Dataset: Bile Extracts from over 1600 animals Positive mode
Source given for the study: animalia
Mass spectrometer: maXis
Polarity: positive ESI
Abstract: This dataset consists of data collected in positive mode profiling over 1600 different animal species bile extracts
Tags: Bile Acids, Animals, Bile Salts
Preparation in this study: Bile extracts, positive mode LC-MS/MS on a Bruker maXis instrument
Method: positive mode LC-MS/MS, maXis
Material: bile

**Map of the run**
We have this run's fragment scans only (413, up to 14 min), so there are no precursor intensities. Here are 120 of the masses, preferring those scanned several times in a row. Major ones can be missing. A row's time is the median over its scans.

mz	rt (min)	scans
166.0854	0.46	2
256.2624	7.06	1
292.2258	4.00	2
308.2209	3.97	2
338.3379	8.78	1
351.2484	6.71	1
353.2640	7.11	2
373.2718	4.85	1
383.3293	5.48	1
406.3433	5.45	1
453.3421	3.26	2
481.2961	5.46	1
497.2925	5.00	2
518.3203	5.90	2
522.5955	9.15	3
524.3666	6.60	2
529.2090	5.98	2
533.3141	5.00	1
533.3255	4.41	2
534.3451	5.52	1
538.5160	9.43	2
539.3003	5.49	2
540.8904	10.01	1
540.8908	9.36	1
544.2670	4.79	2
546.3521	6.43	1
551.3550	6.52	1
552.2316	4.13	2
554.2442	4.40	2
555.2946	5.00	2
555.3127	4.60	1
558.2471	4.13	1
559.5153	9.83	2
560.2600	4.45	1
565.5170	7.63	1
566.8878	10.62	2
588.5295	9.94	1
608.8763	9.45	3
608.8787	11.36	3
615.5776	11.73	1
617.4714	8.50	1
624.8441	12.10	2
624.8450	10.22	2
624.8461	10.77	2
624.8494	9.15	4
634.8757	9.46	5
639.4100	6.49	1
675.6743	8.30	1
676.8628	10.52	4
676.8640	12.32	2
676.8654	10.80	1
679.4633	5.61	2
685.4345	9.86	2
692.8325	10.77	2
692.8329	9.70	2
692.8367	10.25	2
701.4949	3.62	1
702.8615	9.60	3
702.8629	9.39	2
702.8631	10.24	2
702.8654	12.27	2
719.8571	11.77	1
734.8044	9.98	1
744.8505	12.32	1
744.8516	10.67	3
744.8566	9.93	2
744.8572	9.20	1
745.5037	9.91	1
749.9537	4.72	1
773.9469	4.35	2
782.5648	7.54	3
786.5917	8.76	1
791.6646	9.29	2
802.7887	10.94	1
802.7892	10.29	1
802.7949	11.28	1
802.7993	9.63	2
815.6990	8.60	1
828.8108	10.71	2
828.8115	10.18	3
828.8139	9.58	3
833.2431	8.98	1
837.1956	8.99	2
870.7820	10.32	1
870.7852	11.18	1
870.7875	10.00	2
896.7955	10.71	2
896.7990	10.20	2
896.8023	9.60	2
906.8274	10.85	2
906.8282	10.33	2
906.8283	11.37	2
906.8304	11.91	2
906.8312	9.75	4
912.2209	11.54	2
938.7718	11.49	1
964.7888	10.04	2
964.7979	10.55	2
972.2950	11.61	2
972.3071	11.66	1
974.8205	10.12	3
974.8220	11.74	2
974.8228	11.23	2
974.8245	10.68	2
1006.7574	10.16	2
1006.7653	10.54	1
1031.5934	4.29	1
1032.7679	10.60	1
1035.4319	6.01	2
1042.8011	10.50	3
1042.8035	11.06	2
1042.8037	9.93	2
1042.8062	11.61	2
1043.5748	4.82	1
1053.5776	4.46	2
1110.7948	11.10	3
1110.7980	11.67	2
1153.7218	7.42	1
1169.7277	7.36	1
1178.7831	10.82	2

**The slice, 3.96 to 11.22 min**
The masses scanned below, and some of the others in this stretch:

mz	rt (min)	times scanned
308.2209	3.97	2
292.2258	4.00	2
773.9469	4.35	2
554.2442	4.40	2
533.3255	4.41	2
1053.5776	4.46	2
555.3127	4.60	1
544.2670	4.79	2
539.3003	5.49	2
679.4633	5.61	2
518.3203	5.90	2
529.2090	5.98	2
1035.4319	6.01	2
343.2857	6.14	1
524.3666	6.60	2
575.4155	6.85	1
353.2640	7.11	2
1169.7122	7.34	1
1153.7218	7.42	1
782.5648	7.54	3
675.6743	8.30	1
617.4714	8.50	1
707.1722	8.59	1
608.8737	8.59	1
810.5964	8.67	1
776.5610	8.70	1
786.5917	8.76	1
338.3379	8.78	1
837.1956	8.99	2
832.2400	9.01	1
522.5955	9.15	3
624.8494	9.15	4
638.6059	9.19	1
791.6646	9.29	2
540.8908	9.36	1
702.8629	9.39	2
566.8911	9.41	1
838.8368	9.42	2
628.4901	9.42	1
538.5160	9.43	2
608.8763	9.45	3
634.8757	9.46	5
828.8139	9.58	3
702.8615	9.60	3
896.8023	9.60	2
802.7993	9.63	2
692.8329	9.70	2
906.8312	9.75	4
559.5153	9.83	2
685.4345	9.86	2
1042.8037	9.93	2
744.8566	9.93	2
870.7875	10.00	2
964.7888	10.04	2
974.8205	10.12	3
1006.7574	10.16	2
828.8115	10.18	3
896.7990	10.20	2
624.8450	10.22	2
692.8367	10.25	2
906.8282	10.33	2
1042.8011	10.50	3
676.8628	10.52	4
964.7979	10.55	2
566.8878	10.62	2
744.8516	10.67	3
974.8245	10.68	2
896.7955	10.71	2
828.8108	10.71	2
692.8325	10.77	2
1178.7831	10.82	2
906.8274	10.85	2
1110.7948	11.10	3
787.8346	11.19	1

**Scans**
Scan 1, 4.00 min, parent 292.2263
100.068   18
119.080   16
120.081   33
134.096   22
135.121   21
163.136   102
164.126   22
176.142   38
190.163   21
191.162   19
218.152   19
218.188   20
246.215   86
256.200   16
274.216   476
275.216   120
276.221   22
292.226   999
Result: Ion C18H30NO2+, likely [M+H]+ of C18H29NO2; structure open. A better scan would help confirm this.
Assigned peaks:
  292.226 C18H30NO2+ precursor
  274.216 C18H28NO+ (H2O lost)
  218.152 C14H20NO+ (C4H10O lost)
  176.142 C12H18N+ (C6H12O2 lost)
  134.096 C9H12N+ (C9H18O2 lost)
  120.081 C8H10N+ (C10H20O2 lost)

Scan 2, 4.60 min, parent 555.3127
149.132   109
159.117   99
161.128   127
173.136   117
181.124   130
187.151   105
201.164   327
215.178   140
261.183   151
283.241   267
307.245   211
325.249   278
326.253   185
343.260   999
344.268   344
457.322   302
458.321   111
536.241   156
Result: [M+H]+ of C29H46O10; probably CC(CC(=O)O)C1CCC2C3C(O)CC4CC(OC5OC(C(=O)O)C(O)C(O)C5O)CCC4(C)C3CCC12C or a near isomer. Likely class: Steroids and steroid derivatives.
Assigned peaks:
  343.260 C23H35O2+
  325.249 C23H33O+
  307.245 C16H35O5+
  283.241 C21H31+
  261.183 C17H25O2+
  215.178 C16H23+
  201.164 C15H21+
  159.117 C12H15+
  149.132 C11H17+
Structure candidates for C29H46O10 [M+H]+, most likely first:
  CC(CC(=O)O)C1CCC2C3C(O)CC4CC(OC5OC(C(=O)O)C(O)C(O)C5O)CCC4(C)C3CCC12C (0.24)
  CC(CC(=O)OC1OC(C(=O)O)C(O)C(O)C1O)C1CCC2C3C(O)CC4CC(O)CCC4(C)C3CCC12C (0.07)
  not listed (0.69)

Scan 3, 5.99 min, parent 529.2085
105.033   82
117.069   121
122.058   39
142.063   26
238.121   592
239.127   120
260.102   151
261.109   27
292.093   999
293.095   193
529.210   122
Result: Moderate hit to Asperphenamate, O=C(NC(COC(=O)C(Cc1ccccc1)NC(=O)c1ccccc1)Cc1ccccc1)c1ccccc1; C32H30N2O4 as [M+Na]+. The formula is firmer than the structure. Belongs to Organic acids and derivatives > Carboxylic acids and derivatives.
Assigned peaks:
  529.210 C32H30N2NaO4+ precursor
  292.093 C16H15NNaO3+
  122.058 C5H9NNaO+
  105.033 C7H5O+

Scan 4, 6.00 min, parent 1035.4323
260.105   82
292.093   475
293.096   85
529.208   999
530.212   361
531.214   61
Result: Elutes with scan 3, and together they fit one molecule, C32H30N2O4, as [M+Na]+ there and [2M+Na]+ here. The ion is then C64H60N4NaO8+.

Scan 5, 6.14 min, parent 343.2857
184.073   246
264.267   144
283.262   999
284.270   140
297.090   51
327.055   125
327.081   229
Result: Tentative composition C20H39O4+. A better scan would help confirm this.
Assigned peaks:
  283.262 C18H35O2+ (C2H4O2 lost)

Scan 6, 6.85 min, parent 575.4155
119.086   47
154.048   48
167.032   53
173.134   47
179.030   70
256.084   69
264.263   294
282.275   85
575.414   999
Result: Tentative composition C30H60N2O6P+. A better scan would help confirm this.

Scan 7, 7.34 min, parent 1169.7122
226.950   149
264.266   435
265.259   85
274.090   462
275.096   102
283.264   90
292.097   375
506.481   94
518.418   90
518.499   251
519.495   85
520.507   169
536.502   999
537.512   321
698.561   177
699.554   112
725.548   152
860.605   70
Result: Tentative composition C57H105N2O22+. Much of the strong signal is not assigned to this ion.

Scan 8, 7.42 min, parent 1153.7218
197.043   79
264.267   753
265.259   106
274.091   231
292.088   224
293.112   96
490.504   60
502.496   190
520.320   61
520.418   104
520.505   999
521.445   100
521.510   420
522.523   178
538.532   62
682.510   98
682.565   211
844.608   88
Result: Tentative composition C57H105N2O21+. Much of the strong signal is not assigned to this ion.

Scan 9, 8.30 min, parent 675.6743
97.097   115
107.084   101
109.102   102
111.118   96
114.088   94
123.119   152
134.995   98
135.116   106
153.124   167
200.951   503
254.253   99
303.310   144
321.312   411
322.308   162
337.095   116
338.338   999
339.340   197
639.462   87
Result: A weak lead: FA 22:1 amide, C22H43NO, [2M+H]+. Another ion of the same compound would help confirm this.
Assigned peaks:
  338.338 C22H44NO+
  322.308 C21H40NO+
  321.312 C22H41O+
  135.116 C10H15+
  111.118 C8H15+
  109.102 C8H13+
  107.084 C8H11+

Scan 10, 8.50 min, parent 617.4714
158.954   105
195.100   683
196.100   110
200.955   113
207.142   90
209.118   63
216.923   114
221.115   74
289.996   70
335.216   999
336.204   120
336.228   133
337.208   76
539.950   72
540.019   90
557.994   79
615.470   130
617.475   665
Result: Ion C36H66NaO6+, likely [M+Na]+ of C36H66O6; structure open. Likely class: Fatty Acyls. A better scan would help confirm this.
Assigned peaks:
  335.216 C18H32NaO4+
  209.118 C12H17O3+

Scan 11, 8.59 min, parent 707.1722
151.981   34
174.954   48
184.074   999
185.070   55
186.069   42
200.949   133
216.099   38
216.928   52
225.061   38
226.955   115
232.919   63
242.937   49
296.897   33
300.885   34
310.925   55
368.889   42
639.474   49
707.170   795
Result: Reads as siloxane background ion. A better scan would help confirm this.

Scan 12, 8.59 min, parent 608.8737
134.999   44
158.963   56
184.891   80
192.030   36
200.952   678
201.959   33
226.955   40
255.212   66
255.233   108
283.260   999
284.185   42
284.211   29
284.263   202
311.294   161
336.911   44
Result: Reads as inorganic or metal-containing ion. A better scan would help confirm this.

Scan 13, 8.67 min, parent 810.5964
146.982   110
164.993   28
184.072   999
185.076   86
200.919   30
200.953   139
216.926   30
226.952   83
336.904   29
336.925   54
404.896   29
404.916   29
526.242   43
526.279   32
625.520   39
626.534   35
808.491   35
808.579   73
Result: Likely the lipid PC 38:4 (C46H84NO8P, [M+H]+).
Assigned peaks:
  184.072 C5H15NO4P+

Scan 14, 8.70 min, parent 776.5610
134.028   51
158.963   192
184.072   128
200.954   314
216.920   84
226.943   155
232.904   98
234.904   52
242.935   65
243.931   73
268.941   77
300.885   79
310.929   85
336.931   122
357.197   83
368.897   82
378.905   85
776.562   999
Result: The ion is C45H79NO7P+. A better scan would help confirm this.

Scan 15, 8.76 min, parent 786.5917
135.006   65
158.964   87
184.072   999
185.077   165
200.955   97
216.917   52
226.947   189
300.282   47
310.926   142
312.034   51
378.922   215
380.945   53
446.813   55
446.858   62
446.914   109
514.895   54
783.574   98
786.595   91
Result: The ion is C44H85NO8P+. Likely class: Glycerophospholipids. A better scan would help confirm this.
Assigned peaks:
  786.595 C44H85NO8P+ precursor
  184.072 C5H15NO4P+

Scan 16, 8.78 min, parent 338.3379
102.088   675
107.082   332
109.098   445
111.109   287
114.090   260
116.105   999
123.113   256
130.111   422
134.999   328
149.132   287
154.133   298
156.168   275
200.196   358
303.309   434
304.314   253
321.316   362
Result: Tentative composition C22H44NO+. A better scan would help confirm this. Much of the strong signal is not assigned to this ion.

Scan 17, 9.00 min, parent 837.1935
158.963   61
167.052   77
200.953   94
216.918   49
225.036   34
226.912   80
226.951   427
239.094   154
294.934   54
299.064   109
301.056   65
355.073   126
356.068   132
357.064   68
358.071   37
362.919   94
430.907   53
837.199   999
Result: Reads as siloxane background ion. A better scan would help confirm this.

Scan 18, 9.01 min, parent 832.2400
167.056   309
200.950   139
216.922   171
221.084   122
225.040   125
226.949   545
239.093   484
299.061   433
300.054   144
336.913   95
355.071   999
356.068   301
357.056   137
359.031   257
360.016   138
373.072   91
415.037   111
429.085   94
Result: Reads as siloxane background ion. A better scan would help confirm this.

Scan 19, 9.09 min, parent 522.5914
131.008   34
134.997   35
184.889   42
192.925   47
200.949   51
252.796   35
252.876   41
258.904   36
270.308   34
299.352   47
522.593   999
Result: Tentative composition C36H76N+. A better scan would help confirm this.

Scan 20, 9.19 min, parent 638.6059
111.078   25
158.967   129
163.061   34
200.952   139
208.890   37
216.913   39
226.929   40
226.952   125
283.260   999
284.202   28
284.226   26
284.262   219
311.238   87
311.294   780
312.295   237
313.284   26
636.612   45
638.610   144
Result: Tentative composition C40H80NO4+. A better scan would help confirm this. Much of the strong signal is not assigned to this ion.

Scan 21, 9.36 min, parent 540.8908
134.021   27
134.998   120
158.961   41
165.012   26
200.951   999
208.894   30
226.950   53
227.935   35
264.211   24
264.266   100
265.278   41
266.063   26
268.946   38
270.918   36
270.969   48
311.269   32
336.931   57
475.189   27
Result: Reads as inorganic or metal-containing ion.

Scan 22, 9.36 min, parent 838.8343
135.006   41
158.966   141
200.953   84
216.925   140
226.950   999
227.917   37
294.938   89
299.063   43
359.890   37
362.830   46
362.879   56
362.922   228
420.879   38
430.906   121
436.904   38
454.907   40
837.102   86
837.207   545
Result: Reads as salt cluster ion. A better scan would help confirm this.

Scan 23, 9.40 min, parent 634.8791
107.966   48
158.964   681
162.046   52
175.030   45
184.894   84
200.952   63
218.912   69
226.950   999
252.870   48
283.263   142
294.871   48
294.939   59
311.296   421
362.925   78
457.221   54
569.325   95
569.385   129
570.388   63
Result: Reads as salt cluster ion.

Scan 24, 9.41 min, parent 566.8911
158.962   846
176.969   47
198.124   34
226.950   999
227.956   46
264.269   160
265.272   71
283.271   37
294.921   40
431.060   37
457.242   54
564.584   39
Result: Reads as salt cluster ion.

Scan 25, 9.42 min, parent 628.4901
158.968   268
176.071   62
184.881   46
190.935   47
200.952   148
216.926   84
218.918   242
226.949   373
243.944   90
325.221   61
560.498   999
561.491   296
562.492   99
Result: Tentative composition C37H67NNaO5+. Another ion of the same compound would help confirm this.
Assigned peaks:
  561.491 C36H65O4+ (CH2NNaO lost)
  176.071 C10H10NO2+

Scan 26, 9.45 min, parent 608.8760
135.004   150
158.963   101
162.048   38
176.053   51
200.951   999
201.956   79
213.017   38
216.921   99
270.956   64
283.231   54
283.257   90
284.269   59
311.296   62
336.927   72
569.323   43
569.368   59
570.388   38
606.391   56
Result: Reads as inorganic or metal-containing ion. A better scan would help confirm this.

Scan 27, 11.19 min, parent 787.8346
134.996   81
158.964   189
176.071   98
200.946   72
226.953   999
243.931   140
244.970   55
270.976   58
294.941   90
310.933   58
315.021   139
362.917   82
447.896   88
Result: Likely salt cluster ion: C11H14NO20Na10K2+.

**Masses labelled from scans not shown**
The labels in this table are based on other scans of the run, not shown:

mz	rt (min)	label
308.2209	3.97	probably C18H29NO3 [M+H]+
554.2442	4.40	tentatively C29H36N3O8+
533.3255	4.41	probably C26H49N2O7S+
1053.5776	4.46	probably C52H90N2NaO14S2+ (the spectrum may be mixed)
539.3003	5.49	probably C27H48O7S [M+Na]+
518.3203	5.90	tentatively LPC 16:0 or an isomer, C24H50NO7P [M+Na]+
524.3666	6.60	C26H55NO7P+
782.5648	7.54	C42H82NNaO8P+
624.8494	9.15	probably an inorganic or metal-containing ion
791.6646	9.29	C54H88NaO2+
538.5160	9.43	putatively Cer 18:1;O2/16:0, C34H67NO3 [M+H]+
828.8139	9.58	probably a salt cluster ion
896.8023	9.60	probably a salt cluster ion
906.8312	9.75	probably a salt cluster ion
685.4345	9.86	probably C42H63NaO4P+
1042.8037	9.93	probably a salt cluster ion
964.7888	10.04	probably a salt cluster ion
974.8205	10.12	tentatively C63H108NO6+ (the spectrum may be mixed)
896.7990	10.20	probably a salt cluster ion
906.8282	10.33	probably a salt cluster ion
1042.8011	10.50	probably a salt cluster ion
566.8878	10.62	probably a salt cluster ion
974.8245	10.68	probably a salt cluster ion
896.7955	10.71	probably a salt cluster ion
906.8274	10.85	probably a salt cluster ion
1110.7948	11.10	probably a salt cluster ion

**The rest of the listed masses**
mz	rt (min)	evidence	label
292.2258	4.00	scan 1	probably C18H29NO2 [M+H]+
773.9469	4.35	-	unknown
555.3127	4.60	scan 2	likely CC(CC(=O)O)C1CCC2C3C(O)CC4CC(OC5OC(C(=O)O)C(O)C(O)C5O)CCC4(C)C3CCC12C or an isomer, C29H46O10 [M+H]+
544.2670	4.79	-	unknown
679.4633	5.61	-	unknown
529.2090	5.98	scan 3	tentatively Asperphenamate or an isomer, C32H30N2O4 [M+Na]+
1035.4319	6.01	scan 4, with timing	probably [2M+Na]+ of the molecule that gives 529.2090 (tentatively Asperphenamate or an isomer)
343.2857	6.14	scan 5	tentatively C20H39O4+
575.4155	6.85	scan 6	tentatively C30H60N2O6P+
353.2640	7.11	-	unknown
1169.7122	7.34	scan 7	tentatively C57H105N2O22+ (the spectrum may be mixed)
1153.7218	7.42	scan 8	tentatively C57H105N2O21+ (the spectrum may be mixed)
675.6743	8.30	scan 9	tentatively FA 22:1 amide, C22H43NO [2M+H]+, usually a lab contaminant
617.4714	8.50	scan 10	probably C36H66O6 [M+Na]+
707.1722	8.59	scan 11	probably a siloxane background ion
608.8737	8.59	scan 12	probably an inorganic or metal-containing ion
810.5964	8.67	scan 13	likely PC 38:4, C46H84NO8P [M+H]+
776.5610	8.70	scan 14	probably C45H79NO7P+
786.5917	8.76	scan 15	probably C44H85NO8P+
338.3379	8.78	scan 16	tentatively C22H44NO+ (the spectrum may be mixed)
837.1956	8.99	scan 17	probably a siloxane background ion
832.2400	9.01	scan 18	probably a siloxane background ion
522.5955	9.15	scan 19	tentatively C36H76N+
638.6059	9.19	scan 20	tentatively C40H80NO4+ (the spectrum may be mixed)
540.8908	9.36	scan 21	probably an inorganic or metal-containing ion
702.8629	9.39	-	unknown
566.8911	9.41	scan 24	probably a salt cluster ion
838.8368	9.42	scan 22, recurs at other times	probably a salt cluster ion (perhaps background, or a peak's tail)
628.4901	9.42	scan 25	tentatively C37H67NNaO5+
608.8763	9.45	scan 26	probably an inorganic or metal-containing ion
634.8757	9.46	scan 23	probably a salt cluster ion
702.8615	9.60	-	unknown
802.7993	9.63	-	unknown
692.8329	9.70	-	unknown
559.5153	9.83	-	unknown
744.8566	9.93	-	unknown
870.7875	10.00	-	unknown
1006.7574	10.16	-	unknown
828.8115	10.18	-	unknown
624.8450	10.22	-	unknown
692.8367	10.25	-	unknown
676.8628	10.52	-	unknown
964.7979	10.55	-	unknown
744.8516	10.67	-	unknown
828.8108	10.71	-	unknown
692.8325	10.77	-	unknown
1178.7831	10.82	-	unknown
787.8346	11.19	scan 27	probably a salt cluster ion

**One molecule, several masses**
- At 5.98 min, 2 masses probably come from one molecule, tentatively Asperphenamate or an isomer (C32H30N2O4): 529.2090 [M+Na]+ and 1035.4319 [2M+Na]+.